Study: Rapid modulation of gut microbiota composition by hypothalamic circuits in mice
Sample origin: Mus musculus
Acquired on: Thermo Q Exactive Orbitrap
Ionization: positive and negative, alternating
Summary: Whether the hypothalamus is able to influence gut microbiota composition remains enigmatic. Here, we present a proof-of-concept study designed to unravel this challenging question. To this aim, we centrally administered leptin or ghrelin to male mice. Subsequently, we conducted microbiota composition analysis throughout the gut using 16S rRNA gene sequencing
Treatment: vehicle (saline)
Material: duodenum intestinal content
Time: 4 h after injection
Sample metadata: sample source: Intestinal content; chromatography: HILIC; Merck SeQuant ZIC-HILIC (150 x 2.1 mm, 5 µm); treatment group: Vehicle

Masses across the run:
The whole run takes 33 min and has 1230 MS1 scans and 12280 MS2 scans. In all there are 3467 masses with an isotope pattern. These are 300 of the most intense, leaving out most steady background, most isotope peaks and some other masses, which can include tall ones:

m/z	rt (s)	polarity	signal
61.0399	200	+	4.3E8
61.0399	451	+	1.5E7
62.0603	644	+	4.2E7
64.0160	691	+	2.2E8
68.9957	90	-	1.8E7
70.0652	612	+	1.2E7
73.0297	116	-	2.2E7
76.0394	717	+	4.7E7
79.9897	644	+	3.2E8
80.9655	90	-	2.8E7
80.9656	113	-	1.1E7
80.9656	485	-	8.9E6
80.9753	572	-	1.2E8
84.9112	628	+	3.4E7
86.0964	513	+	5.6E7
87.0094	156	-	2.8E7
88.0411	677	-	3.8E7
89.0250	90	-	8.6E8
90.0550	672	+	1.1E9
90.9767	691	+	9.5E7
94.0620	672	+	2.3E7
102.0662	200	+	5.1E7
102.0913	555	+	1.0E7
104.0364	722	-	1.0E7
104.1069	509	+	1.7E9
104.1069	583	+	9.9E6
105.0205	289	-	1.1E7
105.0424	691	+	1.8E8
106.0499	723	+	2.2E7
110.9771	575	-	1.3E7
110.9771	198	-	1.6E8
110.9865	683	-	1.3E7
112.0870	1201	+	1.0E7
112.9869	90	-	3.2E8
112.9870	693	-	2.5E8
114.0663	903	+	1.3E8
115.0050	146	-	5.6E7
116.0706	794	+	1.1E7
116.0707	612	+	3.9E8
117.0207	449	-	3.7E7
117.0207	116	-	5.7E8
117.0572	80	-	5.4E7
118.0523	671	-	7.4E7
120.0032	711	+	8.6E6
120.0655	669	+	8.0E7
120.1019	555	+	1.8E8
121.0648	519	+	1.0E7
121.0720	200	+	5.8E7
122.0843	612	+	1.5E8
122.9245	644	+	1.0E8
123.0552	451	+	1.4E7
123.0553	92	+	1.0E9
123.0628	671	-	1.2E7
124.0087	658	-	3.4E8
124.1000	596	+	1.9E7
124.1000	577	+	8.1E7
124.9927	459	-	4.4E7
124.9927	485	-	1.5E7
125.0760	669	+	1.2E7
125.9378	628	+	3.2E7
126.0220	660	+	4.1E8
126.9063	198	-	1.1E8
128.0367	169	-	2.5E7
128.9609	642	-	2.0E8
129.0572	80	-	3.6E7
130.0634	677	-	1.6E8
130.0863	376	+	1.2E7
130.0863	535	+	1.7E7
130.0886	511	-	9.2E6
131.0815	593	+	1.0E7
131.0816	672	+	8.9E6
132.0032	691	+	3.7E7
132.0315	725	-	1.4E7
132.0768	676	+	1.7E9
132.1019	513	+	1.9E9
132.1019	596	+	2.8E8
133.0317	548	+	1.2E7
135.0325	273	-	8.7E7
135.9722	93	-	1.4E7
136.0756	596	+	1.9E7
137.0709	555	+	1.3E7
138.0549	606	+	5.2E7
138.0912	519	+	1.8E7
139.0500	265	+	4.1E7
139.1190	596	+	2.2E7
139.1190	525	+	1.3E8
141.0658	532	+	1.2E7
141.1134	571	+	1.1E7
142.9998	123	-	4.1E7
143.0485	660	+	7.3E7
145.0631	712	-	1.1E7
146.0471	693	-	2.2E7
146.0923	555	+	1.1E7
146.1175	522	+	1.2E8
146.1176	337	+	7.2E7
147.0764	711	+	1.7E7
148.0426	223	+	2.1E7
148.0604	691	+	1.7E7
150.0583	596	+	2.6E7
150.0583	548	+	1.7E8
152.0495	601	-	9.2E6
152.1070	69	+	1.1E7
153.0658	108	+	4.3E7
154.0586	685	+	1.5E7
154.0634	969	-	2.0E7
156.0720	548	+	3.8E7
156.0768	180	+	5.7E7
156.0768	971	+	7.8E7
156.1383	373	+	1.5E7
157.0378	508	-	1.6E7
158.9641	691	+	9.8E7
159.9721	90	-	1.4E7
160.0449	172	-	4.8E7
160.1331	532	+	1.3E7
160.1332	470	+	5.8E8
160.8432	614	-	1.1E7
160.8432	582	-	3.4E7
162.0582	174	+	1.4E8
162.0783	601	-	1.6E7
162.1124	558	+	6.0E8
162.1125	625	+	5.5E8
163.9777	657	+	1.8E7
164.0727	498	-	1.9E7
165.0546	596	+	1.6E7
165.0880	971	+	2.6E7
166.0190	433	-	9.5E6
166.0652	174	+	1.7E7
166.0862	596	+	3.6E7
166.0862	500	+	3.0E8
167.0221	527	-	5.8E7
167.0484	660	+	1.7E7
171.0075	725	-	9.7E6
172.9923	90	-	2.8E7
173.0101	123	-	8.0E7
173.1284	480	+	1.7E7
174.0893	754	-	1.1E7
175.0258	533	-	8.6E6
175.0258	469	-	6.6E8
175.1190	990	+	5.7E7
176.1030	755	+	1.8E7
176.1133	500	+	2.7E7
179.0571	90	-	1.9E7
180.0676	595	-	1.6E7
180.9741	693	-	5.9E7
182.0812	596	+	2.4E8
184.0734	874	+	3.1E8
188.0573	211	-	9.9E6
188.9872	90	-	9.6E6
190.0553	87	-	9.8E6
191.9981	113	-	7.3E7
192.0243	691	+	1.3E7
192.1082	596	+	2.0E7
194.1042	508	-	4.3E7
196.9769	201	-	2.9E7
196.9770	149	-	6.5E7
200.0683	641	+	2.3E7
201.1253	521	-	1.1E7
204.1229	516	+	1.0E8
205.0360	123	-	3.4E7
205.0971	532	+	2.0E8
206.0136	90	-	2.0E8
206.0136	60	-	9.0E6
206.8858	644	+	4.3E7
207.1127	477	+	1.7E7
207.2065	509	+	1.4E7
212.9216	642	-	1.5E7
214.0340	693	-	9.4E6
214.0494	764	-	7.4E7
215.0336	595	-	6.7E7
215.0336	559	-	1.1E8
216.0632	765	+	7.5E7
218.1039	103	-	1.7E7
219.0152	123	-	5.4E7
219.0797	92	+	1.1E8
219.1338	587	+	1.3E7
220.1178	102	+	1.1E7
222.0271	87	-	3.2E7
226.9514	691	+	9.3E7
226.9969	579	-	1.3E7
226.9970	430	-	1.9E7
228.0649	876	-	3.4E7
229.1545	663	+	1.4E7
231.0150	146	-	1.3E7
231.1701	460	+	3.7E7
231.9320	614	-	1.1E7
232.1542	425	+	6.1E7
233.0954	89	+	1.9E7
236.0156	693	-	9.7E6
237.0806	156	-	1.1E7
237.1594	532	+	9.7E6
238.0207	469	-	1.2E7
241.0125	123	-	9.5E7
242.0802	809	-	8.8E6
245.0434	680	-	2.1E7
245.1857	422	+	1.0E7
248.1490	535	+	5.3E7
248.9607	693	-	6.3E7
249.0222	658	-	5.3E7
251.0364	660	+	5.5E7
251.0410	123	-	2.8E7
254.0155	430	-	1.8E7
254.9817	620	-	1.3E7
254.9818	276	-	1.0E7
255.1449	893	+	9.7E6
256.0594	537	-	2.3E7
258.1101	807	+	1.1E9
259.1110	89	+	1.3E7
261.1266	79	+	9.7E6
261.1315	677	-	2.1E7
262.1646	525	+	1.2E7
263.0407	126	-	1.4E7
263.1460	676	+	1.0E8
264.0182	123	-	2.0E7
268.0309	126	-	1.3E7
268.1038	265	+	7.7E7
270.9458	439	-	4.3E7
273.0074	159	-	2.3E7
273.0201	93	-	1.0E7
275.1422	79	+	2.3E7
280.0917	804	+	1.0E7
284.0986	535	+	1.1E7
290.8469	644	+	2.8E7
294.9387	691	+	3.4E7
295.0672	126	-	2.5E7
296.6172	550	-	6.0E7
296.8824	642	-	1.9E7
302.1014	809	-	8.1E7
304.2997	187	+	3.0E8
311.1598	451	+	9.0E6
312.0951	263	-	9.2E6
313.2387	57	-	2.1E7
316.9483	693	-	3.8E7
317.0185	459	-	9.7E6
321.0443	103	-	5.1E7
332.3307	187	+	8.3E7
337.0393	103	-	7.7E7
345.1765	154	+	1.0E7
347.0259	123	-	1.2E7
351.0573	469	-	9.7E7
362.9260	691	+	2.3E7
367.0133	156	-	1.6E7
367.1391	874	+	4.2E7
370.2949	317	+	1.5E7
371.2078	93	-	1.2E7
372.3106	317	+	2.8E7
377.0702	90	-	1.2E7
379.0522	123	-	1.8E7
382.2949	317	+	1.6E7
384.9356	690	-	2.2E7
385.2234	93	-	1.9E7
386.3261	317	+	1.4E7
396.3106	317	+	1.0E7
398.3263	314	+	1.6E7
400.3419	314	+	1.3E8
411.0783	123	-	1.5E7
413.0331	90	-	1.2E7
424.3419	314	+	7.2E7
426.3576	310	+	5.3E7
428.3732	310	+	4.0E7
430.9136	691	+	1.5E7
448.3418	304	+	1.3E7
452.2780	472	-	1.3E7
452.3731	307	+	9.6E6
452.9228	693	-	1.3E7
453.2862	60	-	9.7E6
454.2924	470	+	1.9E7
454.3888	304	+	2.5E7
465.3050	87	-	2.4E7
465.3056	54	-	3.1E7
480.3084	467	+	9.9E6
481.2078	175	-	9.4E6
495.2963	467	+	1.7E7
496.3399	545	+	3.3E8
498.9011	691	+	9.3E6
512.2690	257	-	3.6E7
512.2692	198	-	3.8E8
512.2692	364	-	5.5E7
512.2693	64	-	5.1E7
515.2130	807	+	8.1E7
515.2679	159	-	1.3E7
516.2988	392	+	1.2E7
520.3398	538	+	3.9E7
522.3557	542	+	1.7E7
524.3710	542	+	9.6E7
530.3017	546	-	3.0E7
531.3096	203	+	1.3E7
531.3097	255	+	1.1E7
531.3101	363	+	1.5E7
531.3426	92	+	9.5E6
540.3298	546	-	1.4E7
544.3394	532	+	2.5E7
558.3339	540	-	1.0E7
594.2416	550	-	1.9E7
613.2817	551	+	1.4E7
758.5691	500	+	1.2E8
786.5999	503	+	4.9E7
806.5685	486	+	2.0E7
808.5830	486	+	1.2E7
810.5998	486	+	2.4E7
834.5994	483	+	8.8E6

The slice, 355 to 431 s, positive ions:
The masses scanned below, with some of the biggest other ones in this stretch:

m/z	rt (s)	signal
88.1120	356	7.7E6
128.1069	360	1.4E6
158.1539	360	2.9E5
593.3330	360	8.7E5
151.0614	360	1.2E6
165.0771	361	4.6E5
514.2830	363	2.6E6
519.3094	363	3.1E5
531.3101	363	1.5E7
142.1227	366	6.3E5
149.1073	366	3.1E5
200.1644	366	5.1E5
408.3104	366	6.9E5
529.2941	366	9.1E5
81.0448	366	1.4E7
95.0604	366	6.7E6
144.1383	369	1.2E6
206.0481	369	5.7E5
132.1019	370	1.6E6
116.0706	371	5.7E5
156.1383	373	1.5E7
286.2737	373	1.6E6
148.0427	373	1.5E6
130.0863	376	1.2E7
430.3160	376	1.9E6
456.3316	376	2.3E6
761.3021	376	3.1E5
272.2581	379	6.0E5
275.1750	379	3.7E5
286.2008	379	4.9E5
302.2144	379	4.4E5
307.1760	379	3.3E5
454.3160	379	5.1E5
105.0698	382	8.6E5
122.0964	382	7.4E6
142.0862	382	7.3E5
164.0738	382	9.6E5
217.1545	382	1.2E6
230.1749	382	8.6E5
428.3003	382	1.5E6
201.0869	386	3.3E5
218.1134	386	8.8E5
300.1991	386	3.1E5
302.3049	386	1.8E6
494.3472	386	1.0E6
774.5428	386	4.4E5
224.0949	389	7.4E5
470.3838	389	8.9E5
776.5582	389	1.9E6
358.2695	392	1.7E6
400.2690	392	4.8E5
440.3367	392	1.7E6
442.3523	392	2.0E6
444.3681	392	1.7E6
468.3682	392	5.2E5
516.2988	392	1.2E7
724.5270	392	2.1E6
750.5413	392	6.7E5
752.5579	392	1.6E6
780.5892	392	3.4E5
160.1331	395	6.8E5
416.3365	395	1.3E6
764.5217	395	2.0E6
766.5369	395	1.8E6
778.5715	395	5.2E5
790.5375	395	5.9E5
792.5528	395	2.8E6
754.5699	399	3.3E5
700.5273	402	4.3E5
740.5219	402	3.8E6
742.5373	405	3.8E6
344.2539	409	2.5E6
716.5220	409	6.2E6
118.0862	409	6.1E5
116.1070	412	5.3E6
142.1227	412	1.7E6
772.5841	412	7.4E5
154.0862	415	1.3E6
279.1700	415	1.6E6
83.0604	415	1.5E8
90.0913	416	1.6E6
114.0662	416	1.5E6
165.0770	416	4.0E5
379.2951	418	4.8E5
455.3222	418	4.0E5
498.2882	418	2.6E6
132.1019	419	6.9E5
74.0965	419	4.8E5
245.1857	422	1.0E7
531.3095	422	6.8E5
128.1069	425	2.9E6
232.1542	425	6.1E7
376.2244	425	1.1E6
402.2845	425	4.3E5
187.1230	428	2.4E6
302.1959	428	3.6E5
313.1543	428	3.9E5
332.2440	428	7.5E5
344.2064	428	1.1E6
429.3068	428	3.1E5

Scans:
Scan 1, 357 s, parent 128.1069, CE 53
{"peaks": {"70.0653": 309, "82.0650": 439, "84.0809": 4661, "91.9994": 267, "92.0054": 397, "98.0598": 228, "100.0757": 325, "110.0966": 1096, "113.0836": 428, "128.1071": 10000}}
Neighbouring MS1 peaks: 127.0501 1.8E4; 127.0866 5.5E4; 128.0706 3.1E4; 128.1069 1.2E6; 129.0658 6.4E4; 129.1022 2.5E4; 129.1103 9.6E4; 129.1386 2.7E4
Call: Composition C7H14NO+; not identified further. (p = 0.99).
Peak assignments: 128.1071 = C7H14NO+ precursor; 110.0966 = C7H12N+ (H2O lost); 100.0757 = C5H10NO+ (C2H4 lost); 98.0598 = C5H8NO+ (C2H6 lost); 84.0809 = C5H10N+ (C2H4O lost); 82.0650 = C5H8N+ (C2H6O lost); 70.0653 = C4H8N+ (C3H6O lost)

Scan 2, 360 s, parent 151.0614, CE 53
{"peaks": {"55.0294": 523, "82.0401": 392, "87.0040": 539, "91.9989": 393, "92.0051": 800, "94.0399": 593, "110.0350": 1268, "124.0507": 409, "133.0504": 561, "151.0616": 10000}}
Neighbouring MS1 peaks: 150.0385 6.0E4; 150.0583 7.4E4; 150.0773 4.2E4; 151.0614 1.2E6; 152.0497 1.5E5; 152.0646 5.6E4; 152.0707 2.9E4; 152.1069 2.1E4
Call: Composition C6H7N4O+; not identified further. (p = 1.00). Class: Imidazopyrimidines.
Peak assignments: 151.0616 = C6H7N4O+ precursor; 133.0504 = C6H5N4+ (H2O lost); 124.0507 = C5H6N3O+ (HCN lost); 110.0350 = C4H4N3O+ (C2H3N lost); 94.0399 = C4H4N3+ (C2H3NO lost); 82.0401 = C3H4N3+ (C3H3NO lost); 55.0294 = C2H3N2+ (C4H4N2O lost)

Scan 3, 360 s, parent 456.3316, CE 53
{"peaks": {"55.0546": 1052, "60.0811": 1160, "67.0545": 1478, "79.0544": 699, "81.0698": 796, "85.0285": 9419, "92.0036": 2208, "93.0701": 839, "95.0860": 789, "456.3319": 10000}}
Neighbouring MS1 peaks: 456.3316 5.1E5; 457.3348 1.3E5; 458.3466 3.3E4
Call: [M+H]+ of CAR 18:2;O2, C25H45NO6 (rule-based lipid annotation).
Peak assignments: 456.3319 = C25H46NO6+ precursor; 95.0860 = C7H11+; 93.0701 = C7H9+; 85.0285 = C4H5O2+; 81.0698 = C6H9+; 79.0544 = C6H7+; 67.0545 = C5H7+; 60.0811 = C3H10N+; 55.0546 = C4H7+

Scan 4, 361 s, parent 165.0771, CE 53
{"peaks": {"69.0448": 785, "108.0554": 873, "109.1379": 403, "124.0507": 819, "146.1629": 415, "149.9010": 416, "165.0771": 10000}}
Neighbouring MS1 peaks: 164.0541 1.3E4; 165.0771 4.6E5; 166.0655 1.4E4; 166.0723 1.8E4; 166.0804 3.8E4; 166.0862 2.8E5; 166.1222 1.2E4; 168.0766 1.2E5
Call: Composition C7H9N4O+; not identified further. (p = 1.00).
Peak assignments: 165.0771 = C7H9N4O+ precursor; 124.0507 = C5H6N3O+ (C2H3N lost); 108.0554 = C5H6N3+ (C2H3NO lost); 69.0448 = C3H5N2+ (C4H4N2O lost)

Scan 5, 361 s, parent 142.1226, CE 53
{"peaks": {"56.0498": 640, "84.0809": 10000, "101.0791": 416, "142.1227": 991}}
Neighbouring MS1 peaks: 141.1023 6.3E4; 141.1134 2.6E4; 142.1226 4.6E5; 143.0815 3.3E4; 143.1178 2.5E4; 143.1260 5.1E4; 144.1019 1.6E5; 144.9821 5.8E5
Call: Ion C8H16NO+, likely [M+H]+ of C8H15NO; structure open. (p = 0.96).
Candidates for C8H15NO [M+H]+, with the chance of each: Pelletierine, CC(=O)CC1CCCCN1, p=0.42; Hygrine, CC(=O)CC1CCCN1C, p=0.07; 3-prop-2-enoxypiperidine, C=CCOC1CCCNC1, p=0.05; not listed, p=0.46
Peak assignments: 142.1227 = C8H16NO+ precursor; 84.0809 = C5H10N+ (C3H6O lost); 56.0498 = C3H6N+ (C5H10O lost)

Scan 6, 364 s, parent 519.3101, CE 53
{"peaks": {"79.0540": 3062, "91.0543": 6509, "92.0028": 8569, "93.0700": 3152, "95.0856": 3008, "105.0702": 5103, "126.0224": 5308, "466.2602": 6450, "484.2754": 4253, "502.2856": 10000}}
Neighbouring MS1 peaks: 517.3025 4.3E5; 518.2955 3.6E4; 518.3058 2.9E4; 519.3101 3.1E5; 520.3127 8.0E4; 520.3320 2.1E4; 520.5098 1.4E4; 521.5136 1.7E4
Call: Ion formula probably C25H47N2O7S+. (p = 0.74).
Peak assignments: 126.0224 = C2H8NO3S+; 105.0702 = C8H9+; 95.0856 = C7H11+; 93.0700 = C7H9+; 91.0543 = C7H7+; 79.0540 = C6H7+

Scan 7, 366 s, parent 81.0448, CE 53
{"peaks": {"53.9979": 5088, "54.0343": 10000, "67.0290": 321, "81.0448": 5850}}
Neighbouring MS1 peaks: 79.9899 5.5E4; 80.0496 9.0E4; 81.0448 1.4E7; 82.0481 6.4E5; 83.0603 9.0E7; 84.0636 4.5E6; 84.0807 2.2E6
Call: Ion C4H5N2+, likely [M+H]+ of C4H4N2; structure open. (p = 0.90).
Peak assignments: 81.0448 = C4H5N2+ precursor; 54.0343 = C3H4N+ (HCN lost)

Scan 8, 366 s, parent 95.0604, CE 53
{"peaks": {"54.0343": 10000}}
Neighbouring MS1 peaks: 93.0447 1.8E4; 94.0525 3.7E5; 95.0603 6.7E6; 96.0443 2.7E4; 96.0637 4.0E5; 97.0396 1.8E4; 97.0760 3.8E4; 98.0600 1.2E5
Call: Composition C5H7N2+; not identified further. (p = 1.00).
Peak assignments: 54.0343 = C3H4N+ (C2H3N lost)

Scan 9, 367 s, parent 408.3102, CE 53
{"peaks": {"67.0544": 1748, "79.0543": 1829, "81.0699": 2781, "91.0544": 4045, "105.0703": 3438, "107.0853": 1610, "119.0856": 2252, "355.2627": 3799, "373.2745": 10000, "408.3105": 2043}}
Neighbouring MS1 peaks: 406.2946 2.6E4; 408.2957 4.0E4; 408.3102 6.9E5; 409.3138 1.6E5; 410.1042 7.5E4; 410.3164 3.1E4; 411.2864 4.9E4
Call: Composition C24H42NO4+; not identified further. (p = 1.00).
Peak assignments: 408.3105 = C24H42NO4+ precursor; 373.2745 = C24H37O3+ (H2O + NH3 lost); 355.2627 = C24H35O2+ (2 H2O + NH3 lost); 119.0856 = C9H11+; 107.0853 = C8H11+; 105.0703 = C8H9+; 91.0544 = C7H7+; 81.0699 = C6H9+; 79.0543 = C6H7+; 67.0544 = C5H7+

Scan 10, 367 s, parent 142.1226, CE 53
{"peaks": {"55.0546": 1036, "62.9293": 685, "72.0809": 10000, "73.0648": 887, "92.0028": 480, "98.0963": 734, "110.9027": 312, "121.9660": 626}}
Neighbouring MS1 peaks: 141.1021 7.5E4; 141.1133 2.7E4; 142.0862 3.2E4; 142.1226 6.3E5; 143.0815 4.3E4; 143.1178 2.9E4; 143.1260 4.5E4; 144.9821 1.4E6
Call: Composition C8H16NO+; not identified further. (p = 0.99).
Peak assignments: 98.0963 = C6H12N+ (C2H4O lost); 73.0648 = C4H9O+ (C4H7N lost); 72.0809 = C4H10N+ (C4H6O lost); 55.0546 = C4H7+ (C4H9NO lost)

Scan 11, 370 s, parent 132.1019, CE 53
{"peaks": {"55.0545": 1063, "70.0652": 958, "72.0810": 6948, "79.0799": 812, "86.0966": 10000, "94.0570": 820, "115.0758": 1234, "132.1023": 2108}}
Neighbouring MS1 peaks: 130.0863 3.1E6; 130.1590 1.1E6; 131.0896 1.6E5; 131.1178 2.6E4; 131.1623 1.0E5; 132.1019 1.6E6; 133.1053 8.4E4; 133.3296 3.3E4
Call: Composition C6H14NO2+; not identified further. (p = 1.00).
Peak assignments: 132.1023 = C6H14NO2+ precursor; 115.0758 = C6H11O2+ (NH3 lost); 86.0966 = C5H12N+ (CH2O2 lost); 72.0810 = C4H10N+ (C2H4O2 lost); 70.0652 = C4H8N+ (C2H6O2 lost); 55.0545 = C4H7+ (C2H7NO2 lost)

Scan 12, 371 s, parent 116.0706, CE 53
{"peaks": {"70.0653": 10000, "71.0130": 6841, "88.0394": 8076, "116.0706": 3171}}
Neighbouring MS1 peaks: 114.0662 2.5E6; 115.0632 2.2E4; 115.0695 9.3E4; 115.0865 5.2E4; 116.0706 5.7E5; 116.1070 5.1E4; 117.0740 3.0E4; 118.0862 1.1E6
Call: Composition C5H10NO2+; not identified further. Possibly formed in the source. (p = 1.00).
Peak assignments: 116.0706 = C5H10NO2+ precursor; 88.0394 = C3H6NO2+ (C2H4 lost); 71.0130 = C3H3O2+ (C2H7N lost); 70.0653 = C4H8N+ (CH2O2 lost)

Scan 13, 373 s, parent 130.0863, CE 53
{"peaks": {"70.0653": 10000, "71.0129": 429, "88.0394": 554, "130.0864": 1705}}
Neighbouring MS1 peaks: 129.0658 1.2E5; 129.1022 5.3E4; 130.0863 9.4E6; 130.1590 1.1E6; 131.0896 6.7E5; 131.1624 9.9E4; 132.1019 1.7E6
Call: Composition C6H12NO2+; not identified further. Possibly formed in the source. (p = 1.00).
Peak assignments: 130.0864 = C6H12NO2+ precursor; 88.0394 = C3H6NO2+ (C3H6 lost); 71.0129 = C3H3O2+ (C3H9N lost); 70.0653 = C4H8N+ (C2H4O2 lost)

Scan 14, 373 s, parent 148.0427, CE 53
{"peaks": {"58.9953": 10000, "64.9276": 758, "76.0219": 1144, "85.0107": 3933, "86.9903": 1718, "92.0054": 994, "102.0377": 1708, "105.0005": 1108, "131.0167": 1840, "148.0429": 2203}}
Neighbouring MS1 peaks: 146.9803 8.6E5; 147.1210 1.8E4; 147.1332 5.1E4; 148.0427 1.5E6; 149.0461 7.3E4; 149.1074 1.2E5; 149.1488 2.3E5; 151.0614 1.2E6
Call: Composition C5H10NO2S+; not identified further. (p = 1.00). Class: Carboxylic acids and derivatives. Possibly formed in the source.
Peak assignments: 148.0429 = C5H10NO2S+ precursor; 131.0167 = C5H7O2S+ (NH3 lost); 105.0005 = C3H5O2S+ (C2H5N lost); 102.0377 = C4H8NS+ (CH2O2 lost); 86.9903 = C3H3OS+ (C2H7NO lost); 85.0107 = C4H5S+ (CH5NO2 lost); 76.0219 = C2H6NS+ (C3H4O2 lost); 58.9953 = C2H3S+ (C3H7NO2 lost)

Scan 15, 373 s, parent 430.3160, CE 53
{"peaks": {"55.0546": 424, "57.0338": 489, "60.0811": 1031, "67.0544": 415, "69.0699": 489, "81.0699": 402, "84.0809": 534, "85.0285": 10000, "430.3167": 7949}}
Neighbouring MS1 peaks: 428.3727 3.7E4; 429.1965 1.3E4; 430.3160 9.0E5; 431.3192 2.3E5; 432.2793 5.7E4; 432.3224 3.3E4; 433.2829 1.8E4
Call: Lipid: CAR 16:1;O2 (C23H43NO6, [M+H]+).
Peak assignments: 430.3167 = C23H44NO6+ precursor; 85.0285 = C4H5O2+; 84.0809 = C5H10N+; 81.0699 = C6H9+; 69.0699 = C5H9+; 67.0544 = C5H7+; 60.0811 = C3H10N+; 57.0338 = C3H5O+; 55.0546 = C4H7+

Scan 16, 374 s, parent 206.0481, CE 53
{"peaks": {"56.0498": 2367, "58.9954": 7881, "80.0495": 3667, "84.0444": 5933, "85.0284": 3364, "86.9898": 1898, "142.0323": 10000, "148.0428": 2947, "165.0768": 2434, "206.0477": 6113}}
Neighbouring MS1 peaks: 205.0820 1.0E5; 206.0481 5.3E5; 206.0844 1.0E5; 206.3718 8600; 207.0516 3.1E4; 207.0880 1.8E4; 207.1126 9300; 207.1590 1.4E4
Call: Composition C7H12NO4S+; not identified further. (p = 1.00).
Peak assignments: 206.0477 = C7H12NO4S+ precursor; 148.0428 = C5H10NO2S+ (C2H2O2 lost); 142.0323 = C6H8NOS+ (CH2O2 + H2O lost); 86.9898 = C3H3OS+; 85.0284 = C4H5O2+; 84.0444 = C4H6NO+; 80.0495 = C5H6N+; 58.9954 = C2H3S+; 56.0498 = C3H6N+

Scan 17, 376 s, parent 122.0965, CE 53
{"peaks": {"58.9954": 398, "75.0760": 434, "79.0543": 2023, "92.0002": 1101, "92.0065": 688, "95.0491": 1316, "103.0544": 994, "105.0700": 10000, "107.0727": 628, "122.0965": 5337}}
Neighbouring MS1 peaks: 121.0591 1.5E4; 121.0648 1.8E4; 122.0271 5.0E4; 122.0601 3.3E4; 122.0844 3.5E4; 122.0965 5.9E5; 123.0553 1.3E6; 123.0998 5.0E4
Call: Composition C8H12N+; not identified further. (p = 1.00).
Peak assignments: 122.0965 = C8H12N+ precursor; 105.0700 = C8H9+ (NH3 lost); 79.0543 = C6H7+ (C2H5N lost)

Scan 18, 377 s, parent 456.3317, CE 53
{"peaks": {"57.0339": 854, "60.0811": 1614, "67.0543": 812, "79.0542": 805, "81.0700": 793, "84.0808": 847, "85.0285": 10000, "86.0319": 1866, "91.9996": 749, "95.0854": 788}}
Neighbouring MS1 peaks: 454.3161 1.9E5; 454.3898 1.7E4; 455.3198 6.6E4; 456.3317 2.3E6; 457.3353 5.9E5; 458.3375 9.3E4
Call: CAR 18:2;O2, C25H45NO6, [M+H]+; acylcarnitine by its class-specific fragments.
Peak assignments: 95.0854 = C7H11+; 85.0285 = C4H5O2+; 84.0808 = C5H10N+; 81.0700 = C6H9+; 79.0542 = C6H7+; 67.0543 = C5H7+; 60.0811 = C3H10N+; 57.0339 = C3H5O+

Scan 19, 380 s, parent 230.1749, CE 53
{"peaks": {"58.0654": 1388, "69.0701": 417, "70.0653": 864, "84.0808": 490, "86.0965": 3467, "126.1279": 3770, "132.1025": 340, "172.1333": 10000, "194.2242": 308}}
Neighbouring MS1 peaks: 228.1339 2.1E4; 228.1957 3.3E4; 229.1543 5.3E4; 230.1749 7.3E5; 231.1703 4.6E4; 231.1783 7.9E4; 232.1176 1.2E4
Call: Ion C12H24NO3+, likely [M+H]+ of C12H23NO3; structure open. (p = 0.93). Class: Carboxylic acids and derivatives.
Candidates for C12H23NO3 [M+H]+, with the chance of each: 4-methyl-2-[(2-methyl-4-oxopentan-2-yl)amino]pentanoic acid, CC(=O)CC(C)(C)NC(CC(C)C)C(=O)O, p=0.08; CCC(C)C(NC(C)(C)CC(C)=O)C(=O)O (in silico), p=0.05; not listed, p=0.87
Peak assignments: 172.1333 = C9H18NO2+ (C3H6O lost); 126.1279 = C8H16N+; 86.0965 = C5H12N+; 84.0808 = C5H10N+; 70.0653 = C4H8N+; 69.0701 = C5H9+; 58.0654 = C3H8N+

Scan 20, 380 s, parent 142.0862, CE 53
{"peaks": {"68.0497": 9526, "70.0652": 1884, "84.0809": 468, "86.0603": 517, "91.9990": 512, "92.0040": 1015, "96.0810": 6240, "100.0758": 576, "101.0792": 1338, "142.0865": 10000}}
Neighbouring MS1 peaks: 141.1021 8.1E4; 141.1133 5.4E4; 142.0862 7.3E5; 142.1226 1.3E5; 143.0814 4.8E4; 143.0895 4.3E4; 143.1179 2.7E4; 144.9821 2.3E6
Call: Composition C7H12NO2+; not identified further. (p = 1.00).
Peak assignments: 142.0865 = C7H12NO2+ precursor; 100.0758 = C5H10NO+ (C2H2O lost); 96.0810 = C6H10N+ (CH2O2 lost); 86.0603 = C4H8NO+ (C3H4O lost); 84.0809 = C5H10N+ (C2H2O2 lost); 70.0652 = C4H8N+ (C3H4O2 lost); 68.0497 = C4H6N+ (C3H6O2 lost)

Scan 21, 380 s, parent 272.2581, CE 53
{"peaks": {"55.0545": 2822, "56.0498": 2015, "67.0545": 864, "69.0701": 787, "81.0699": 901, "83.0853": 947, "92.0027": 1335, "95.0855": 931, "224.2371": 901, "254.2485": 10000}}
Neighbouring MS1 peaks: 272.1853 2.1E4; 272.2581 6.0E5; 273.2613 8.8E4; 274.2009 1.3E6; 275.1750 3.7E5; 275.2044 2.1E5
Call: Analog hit: 1-(hydroxyamino)pentadecan-2-ol | CCCCCCCCCCCCCC(O)CNO | [M+H]+ | delta +12.0000 | +C. Formula C16H33NO2, [M+H]+. The formula is firmer than the structure.
Peak assignments: 254.2485 = C16H32NO+ (H2O lost); 224.2371 = C15H30N+ (CH4O2 lost); 95.0855 = C7H11+; 83.0853 = C6H11+; 81.0699 = C6H9+; 69.0701 = C5H9+; 67.0545 = C5H7+; 56.0498 = C3H6N+; 55.0545 = C4H7+

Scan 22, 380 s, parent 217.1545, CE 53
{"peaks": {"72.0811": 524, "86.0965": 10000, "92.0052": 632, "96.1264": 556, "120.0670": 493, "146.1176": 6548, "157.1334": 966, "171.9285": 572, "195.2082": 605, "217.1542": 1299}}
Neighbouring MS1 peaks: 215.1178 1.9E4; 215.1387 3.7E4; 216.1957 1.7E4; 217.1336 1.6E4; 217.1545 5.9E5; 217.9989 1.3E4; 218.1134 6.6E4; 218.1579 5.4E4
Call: Ion C10H21N2O3+, likely [M+H]+ of C10H20N2O3; structure open. (p = 0.98). Class: Carboxylic acids and derivatives.
Peak assignments: 217.1542 = C10H21N2O3+ precursor; 157.1334 = C8H17N2O+ (C2H4O2 lost); 146.1176 = C7H16NO2+ (C3H5NO lost); 86.0965 = C5H12N+; 72.0811 = C4H10N+

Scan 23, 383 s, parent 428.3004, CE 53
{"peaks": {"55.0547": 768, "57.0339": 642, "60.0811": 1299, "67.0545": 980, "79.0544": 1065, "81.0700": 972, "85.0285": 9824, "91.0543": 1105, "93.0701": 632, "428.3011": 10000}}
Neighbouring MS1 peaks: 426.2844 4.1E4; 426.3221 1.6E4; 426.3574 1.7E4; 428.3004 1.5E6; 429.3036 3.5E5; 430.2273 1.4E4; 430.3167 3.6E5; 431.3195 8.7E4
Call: acylcarnitine; CAR 16:2;O2; C23H41NO6; [M+H]+.
Peak assignments: 428.3011 = C23H42NO6+ precursor; 93.0701 = C7H9+; 91.0543 = C7H7+; 85.0285 = C4H5O2+; 81.0700 = C6H9+; 79.0544 = C6H7+; 67.0545 = C5H7+; 60.0811 = C3H10N+; 57.0339 = C3H5O+; 55.0547 = C4H7+

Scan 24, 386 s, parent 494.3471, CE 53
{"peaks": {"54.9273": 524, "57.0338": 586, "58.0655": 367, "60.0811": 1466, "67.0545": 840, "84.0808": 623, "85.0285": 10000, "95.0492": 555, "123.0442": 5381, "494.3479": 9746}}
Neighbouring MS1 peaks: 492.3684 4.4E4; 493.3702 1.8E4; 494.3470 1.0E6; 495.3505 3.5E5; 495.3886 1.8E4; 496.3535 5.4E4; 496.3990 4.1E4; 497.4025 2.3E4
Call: Level 3: CAR 21:4;O2 | C28H47NO6 | [M+H]+.
Peak assignments: 494.3479 = C28H48NO6+ precursor; 123.0442 = C7H7O2+; 95.0492 = C6H7O+; 85.0285 = C4H5O2+; 84.0808 = C5H10N+; 67.0545 = C5H7+; 60.0811 = C3H10N+; 57.0338 = C3H5O+

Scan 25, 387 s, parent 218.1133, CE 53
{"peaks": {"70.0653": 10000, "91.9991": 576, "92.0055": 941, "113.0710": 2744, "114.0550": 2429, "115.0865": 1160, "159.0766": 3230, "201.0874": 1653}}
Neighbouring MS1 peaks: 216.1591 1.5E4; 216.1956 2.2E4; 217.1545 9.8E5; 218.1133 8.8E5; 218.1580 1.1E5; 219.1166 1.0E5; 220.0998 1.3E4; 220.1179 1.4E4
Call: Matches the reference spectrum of Acetylcitrulline. Formula C8H15N3O4, ion [M+H]+, structure CC(=O)NC(CCCNC(N)=O)C(=O)O. (Carboxylic acids and derivatives).
Peak assignments: 201.0874 = C8H13N2O4+ (NH3 lost); 159.0766 = C6H11N2O3+ (*C(CCCNC(N)=O)C(=O)O); 115.0865 = C5H11N2O+; 114.0550 = C5H8NO2+; 113.0710 = C5H9N2O+; 70.0653 = C4H8N+

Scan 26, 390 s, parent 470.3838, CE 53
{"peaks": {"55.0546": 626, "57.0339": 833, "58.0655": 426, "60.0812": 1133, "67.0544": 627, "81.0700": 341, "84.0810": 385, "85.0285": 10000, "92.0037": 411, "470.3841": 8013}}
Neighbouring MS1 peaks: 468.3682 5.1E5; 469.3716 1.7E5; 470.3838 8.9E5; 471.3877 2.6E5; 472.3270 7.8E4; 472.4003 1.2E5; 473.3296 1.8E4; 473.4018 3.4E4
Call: acylcarnitine; CAR 20:1;O; C27H51NO5; [M+H]+.
Peak assignments: 470.3841 = C27H52NO5+ precursor; 85.0285 = C4H5O2+; 67.0544 = C5H7+; 60.0812 = C3H10N+; 58.0655 = C3H8N+; 57.0339 = C3H5O+; 55.0546 = C4H7+

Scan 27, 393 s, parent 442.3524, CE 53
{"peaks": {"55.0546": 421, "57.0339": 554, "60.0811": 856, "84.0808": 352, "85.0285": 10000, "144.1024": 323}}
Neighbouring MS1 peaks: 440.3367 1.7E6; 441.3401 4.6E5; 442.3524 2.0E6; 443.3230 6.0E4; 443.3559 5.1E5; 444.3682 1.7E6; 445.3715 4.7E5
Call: CAR 18:1;O, C25H47NO5, [M+H]+; acylcarnitine by its class-specific fragments.
Peak assignments: 85.0285 = C4H5O2+; 60.0811 = C3H10N+; 57.0339 = C3H5O+; 55.0546 = C4H7+

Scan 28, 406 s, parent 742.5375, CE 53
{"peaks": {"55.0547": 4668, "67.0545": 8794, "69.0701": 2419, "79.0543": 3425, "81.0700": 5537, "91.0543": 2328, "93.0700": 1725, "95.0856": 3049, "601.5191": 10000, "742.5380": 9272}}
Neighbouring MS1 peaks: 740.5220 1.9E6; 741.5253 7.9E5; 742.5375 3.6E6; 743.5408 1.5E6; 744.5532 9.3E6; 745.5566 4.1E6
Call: PE 36:3, C41H76NO8P, [M+H]+; phosphatidylethanolamine by its class-specific fragments. Sum composition; the individual chains are not resolved.
Peak assignments: 742.5380 = C41H77NO8P+ precursor; 601.5191 = C39H69O4+; 95.0856 = C7H11+; 93.0700 = C7H9+; 91.0543 = C7H7+; 81.0700 = C6H9+; 79.0543 = C6H7+; 69.0701 = C5H9+; 67.0545 = C5H7+; 55.0547 = C4H7+

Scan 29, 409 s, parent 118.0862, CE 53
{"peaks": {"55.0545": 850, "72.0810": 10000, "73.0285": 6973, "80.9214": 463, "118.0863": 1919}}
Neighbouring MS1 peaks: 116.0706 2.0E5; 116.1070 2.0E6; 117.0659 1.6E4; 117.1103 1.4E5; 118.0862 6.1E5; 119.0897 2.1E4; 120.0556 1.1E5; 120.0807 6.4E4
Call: Composition C5H12NO2+; not identified further. (p = 1.00).
Peak assignments: 118.0863 = C5H12NO2+ precursor; 73.0285 = C3H5O2+ (C2H7N lost); 72.0810 = C4H10N+ (CH2O2 lost); 55.0545 = C4H7+ (CH5NO2 lost)

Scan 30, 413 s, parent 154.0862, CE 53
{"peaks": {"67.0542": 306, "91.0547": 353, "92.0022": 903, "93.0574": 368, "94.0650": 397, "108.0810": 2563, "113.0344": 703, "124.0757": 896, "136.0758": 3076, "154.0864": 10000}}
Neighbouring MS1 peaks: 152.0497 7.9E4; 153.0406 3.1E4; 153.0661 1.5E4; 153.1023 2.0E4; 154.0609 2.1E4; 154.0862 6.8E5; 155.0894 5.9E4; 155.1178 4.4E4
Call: Ion C8H12NO2+, likely [M+H]+ of C8H11NO2; structure open. (p = 0.98). Class: Pyridines and derivatives.
Candidates for C8H11NO2 [M+H]+, with the chance of each: 4-Deoxypyridoxine, Cc1ncc(CO)c(C)c1O, p=0.36; 5-(hydroxymethyl)-2,6-dimethylpyridin-3-ol, Cc1nc(C)c(CO)cc1O, p=0.04; 4-(hydroxymethyl)-2,5-dimethylpyridin-3-ol, Cc1cnc(C)c(O)c1CO, p=0.03; not listed, p=0.57
Peak assignments: 154.0864 = C8H12NO2+ precursor; 136.0758 = C8H10NO+ (H2O lost); 124.0757 = C7H10NO+ (CH2O lost); 108.0810 = C7H10N+ (CH2O2 lost); 94.0650 = C6H8N+ (C2H4O2 lost); 93.0574 = C6H7N+•; 91.0547 = C7H7+ (CH5NO2 lost); 67.0542 = C5H7+ (C3H5NO2 lost)

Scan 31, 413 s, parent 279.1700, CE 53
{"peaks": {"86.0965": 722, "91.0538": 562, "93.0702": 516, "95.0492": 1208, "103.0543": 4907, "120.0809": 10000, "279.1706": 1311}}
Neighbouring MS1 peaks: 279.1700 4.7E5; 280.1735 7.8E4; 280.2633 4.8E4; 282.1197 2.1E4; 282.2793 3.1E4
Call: [M+H]+ of C15H22N2O3; a weak lead is 2-[[(2S)-2-amino-3-phenylpropanoyl]amino]hexanoic acid, CCCCC(NC(=O)C(N)Cc1ccccc1)C(=O)O or something close to it. (p = 0.52). Class: Carboxylic acids and derivatives.
Peak assignments: 279.1706 = C15H23N2O3+ precursor; 120.0809 = C8H10N+; 103.0543 = C8H7+; 95.0492 = C6H7O+; 93.0702 = C7H9+; 91.0538 = C7H7+; 86.0965 = C5H12N+

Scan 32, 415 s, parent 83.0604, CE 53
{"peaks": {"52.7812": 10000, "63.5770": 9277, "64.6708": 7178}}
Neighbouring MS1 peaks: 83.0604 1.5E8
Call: Composition C4H7N2+; not identified further. This scan alone may not settle the call. Much of the strong signal is not assigned to this ion.

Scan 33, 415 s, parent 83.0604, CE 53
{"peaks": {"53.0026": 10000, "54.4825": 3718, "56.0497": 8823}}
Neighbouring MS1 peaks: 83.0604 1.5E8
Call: Ion C4H7N2+, likely [M+H]+ of C4H6N2; structure open. Much of the strong signal is not assigned to this ion.

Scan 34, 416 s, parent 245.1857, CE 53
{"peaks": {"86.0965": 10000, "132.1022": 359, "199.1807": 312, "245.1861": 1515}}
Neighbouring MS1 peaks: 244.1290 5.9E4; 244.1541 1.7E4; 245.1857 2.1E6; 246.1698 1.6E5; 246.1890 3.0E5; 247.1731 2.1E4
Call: Ion C12H25N2O3+, likely [M+H]+ of C12H24N2O3; structure open. (p = 1.00). Class: Carboxylic acids and derivatives.
Candidates for C12H24N2O3 [M+H]+, with the chance of each: Isoleucylisoleucine, CCC(C)C(N)C(=O)NC(C(=O)O)C(C)CC, p=0.06; Leucylleucine, CC(C)CC(N)C(=O)NC(CC(C)C)C(=O)O, p=0.05; H-Leu-Ile-OH, CCC(C)C(NC(=O)C(N)CC(C)C)C(=O)O, p=0.05; H-Ile-Leu-OH, CCC(C)C(N)C(=O)NC(CC(C)C)C(=O)O, p=0.04; not listed, p=0.80
Peak assignments: 245.1861 = C12H25N2O3+ precursor; 86.0965 = C5H12N+

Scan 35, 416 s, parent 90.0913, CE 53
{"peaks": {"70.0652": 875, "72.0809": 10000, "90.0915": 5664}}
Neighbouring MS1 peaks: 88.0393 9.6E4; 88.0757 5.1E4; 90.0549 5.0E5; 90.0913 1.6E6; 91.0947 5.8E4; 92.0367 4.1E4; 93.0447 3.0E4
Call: Likely Dimethylethanolamine, CN(C)CCO (C4H11NO, [M+H]+). (p = 0.77). Class: Organonitrogen compounds.
Candidates for C4H11NO [M+H]+, with the chance of each: Dimethylethanolamine, CN(C)CCO, p=0.77; not listed, p=0.23
Peak assignments: 90.0915 = C4H12NO+ precursor; 72.0809 = C4H10N+ (H2O lost)

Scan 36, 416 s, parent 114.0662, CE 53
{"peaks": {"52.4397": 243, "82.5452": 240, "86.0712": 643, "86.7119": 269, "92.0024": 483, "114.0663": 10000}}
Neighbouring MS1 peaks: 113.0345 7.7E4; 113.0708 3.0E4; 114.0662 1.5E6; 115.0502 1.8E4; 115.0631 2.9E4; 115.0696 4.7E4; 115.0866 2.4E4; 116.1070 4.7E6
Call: Composition C4H8N3O+; not identified further. This scan alone may not settle the call.

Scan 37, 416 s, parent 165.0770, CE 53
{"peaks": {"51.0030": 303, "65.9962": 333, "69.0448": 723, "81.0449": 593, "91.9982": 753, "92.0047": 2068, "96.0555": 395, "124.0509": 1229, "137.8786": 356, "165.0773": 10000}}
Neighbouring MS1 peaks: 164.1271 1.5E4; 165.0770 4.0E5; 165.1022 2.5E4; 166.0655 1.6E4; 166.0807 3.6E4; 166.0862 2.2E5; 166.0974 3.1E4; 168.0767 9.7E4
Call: Composition C7H9N4O+; not identified further. This scan alone may not settle the call.

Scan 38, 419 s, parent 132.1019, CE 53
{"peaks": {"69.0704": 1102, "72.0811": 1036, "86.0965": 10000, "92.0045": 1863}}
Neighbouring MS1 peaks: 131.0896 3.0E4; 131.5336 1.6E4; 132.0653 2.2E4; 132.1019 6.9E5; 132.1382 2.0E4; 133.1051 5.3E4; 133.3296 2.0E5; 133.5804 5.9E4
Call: [M+H]+ of C6H13NO2; a weak lead is Leucine, CC(C)CC(N)C(=O)O or something close to it. (p = 0.54). Class: Carboxylic acids and derivatives.
Candidates for C6H13NO2 [M+H]+, with the chance of each: Leucine, CC(C)CC(N)C(=O)O, p=0.28; Isoleucine, CCC(C)C(N)C(=O)O, p=0.09; not listed, p=0.63
Peak assignments: 86.0965 = C5H12N+ (CH2O2 lost); 72.0811 = C4H10N+ (C2H4O2 lost); 69.0704 = C5H9+ (CH5NO2 lost)

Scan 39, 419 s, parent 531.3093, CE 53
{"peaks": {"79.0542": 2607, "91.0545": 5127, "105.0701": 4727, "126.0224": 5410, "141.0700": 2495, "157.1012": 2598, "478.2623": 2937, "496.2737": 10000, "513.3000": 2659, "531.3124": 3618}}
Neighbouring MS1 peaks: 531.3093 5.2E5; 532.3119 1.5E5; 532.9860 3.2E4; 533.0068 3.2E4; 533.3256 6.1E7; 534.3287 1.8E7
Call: Ion C26H47N2O7S+, likely [M+NH4]+ of C26H43NO7S; structure open. (p = 0.90). Class: Steroids and steroid derivatives. This scan alone may not settle the call.
Candidates for C26H43NO7S [M+NH4]+, with the chance of each: 7-oxo-taurodeoxycholate, CC(CCC(=O)NCCS(=O)(=O)O)C1CCC2C3C(=O)CC4CC(O)CCC4(C)C3CC(O)C12C, p=0.15; CC(CCC(=O)NCCS(=O)(=O)O)C1CCC2C3C(=O)C(O)C4CC(O)CCC4(C)C3CCC12C (in silico), p=0.08; not listed, p=0.77
Peak assignments: 531.3124 = C26H47N2O7S+ precursor; 513.3000 = C26H45N2O6S+ (H2O lost); 496.2737 = C26H42NO6S+ (H2O + NH3 lost); 478.2623 = C26H40NO5S+ (2 H2O + NH3 lost); 157.1012 = C12H13+; 141.0700 = C11H9+; 126.0224 = C2H8NO3S+; 105.0701 = C8H9+; 91.0545 = C7H7+; 79.0542 = C6H7+

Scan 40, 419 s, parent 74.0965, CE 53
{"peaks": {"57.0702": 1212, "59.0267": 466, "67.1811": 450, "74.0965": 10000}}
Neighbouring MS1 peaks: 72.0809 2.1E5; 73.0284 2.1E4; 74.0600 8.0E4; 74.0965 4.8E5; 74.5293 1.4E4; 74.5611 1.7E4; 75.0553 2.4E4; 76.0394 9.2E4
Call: Composition C4H12N+; not identified further. (p = 0.98). Class: Organonitrogen compounds. This scan alone may not settle the call.
Peak assignments: 74.0965 = C4H12N+ precursor; 57.0702 = C4H9+ (NH3 lost)

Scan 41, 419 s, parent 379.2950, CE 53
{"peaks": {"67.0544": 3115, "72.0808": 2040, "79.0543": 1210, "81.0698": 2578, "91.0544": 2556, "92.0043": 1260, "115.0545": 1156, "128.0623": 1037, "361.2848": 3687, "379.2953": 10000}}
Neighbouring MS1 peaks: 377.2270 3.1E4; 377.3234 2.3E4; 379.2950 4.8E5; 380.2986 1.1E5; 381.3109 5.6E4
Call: Ion C22H39N2O3+; neutral C22H38N2O3, RDBE 5; structure open.
Peak assignments: 379.2953 = C22H39N2O3+ precursor; 361.2848 = C22H37N2O2+ (H2O lost); 128.0623 = C10H8+•; 115.0545 = C9H7+; 91.0544 = C7H7+; 81.0698 = C6H9+; 79.0543 = C6H7+; 72.0808 = C4H10N+; 67.0544 = C5H7+

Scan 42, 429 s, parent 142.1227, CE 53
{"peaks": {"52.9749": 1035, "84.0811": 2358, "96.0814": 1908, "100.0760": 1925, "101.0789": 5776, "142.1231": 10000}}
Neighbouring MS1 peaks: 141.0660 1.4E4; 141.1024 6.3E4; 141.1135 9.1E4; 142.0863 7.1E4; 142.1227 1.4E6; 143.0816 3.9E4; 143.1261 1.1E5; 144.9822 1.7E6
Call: Composition C8H16NO+; not identified further.

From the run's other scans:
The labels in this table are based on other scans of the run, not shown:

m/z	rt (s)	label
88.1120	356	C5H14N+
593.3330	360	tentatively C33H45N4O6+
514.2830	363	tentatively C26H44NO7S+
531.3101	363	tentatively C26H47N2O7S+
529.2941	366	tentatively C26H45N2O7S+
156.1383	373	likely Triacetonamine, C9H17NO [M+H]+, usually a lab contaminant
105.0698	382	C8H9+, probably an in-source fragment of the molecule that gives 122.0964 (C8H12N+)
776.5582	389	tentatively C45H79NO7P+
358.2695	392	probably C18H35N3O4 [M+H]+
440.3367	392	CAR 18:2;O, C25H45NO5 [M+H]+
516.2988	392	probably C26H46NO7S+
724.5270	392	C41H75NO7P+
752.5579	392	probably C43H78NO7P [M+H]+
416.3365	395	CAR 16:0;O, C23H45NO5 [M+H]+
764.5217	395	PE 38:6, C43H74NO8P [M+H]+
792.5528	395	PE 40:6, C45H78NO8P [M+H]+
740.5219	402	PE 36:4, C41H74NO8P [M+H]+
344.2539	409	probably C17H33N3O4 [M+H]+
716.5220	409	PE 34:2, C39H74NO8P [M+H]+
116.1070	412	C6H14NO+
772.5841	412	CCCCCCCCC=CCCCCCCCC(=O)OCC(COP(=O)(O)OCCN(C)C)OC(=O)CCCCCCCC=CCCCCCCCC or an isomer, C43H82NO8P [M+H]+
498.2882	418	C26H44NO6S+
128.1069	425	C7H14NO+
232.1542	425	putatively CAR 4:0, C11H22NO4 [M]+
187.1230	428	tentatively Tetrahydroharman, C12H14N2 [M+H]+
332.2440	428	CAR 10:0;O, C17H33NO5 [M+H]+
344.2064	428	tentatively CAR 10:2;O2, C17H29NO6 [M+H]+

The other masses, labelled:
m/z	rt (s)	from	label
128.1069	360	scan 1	C7H14NO+
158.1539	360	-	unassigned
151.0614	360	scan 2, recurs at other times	C6H7N4O+ (perhaps background, or a peak's tail)
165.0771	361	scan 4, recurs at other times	C7H9N4O+ (perhaps background, or a peak's tail)
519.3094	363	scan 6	tentatively C25H47N2O7S+
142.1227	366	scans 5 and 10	probably C8H15NO [M+H]+
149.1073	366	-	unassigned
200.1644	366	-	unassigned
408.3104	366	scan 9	C24H42NO4+
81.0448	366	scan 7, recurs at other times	probably C4H4N2 [M+H]+ (perhaps background, or a peak's tail)
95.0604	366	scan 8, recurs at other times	C5H7N2+ (perhaps background, or a peak's tail)
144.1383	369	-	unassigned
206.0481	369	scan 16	C7H12NO4S+
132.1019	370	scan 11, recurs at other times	C6H14NO2+ (perhaps background, or a peak's tail)
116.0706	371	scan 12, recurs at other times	C5H10NO2+ (perhaps background, or a peak's tail)
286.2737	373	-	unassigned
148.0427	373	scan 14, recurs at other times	C5H10NO2S+ (perhaps background, or a peak's tail)
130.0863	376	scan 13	C6H12NO2+
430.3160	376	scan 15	CAR 16:1;O2, C23H43NO6 [M+H]+
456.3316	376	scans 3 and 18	CAR 18:2;O2, C25H45NO6 [M+H]+
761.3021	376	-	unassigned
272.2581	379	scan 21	probably C16H33NO2 [M+H]+
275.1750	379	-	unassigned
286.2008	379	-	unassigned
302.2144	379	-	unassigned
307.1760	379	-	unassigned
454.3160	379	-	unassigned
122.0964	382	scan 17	C8H12N+
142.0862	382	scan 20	C7H12NO2+
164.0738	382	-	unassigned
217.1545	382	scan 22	probably C10H20N2O3 [M+H]+
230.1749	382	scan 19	probably C12H23NO3 [M+H]+
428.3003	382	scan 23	CAR 16:2;O2, C23H41NO6 [M+H]+
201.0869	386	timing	probably [M+H-NH3]+ of the molecule that gives 218.1134 (putatively Acetylcitrulline)
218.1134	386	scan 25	putatively Acetylcitrulline, C8H15N3O4 [M+H]+
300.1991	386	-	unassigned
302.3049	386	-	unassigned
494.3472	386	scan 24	CAR 21:4;O2, C28H47NO6 [M+H]+
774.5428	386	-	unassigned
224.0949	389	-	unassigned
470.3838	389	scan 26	CAR 20:1;O, C27H51NO5 [M+H]+
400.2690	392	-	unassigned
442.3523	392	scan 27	CAR 18:1;O, C25H47NO5 [M+H]+
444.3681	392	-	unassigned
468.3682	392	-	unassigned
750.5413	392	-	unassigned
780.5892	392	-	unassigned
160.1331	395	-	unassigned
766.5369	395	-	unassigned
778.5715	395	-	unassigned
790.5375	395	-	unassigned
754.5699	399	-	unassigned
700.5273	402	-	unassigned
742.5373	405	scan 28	PE 36:3, C41H76NO8P [M+H]+
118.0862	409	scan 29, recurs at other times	C5H12NO2+ (perhaps background, or a peak's tail)
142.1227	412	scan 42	probably C8H16NO+
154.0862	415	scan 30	probably C8H11NO2 [M+H]+
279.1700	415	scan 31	tentatively 2-[[(2S)-2-amino-3-phenylpropanoyl]amino]hexanoic acid or an isomer, C15H22N2O3 [M+H]+
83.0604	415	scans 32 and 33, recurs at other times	probably C4H6N2 [M+H]+ (the spectrum may be mixed) (perhaps background, or a peak's tail)
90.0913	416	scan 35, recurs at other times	likely Dimethylethanolamine, C4H11NO [M+H]+ (perhaps background, or a peak's tail)
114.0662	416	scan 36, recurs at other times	probably C4H8N3O+ (perhaps background, or a peak's tail)
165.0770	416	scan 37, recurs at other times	probably C7H9N4O+ (perhaps background, or a peak's tail)
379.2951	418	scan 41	C22H39N2O3+
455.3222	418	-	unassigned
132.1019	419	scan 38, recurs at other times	tentatively Leucine or an isomer, C6H13NO2 [M+H]+ (perhaps background, or a peak's tail)
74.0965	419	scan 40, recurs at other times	probably C4H12N+ (perhaps background, or a peak's tail)
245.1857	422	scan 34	probably C12H24N2O3 [M+H]+
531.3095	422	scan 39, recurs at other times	probably C26H43NO7S [M+NH4]+ (perhaps background, or a peak's tail)
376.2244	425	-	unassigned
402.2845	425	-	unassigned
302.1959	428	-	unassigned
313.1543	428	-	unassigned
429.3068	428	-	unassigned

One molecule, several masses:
- At 386 s, 2 masses probably come from one molecule, putatively Acetylcitrulline (C8H15N3O4): 218.1134 [M+H]+ and 201.0869 [M+H-NH3]+.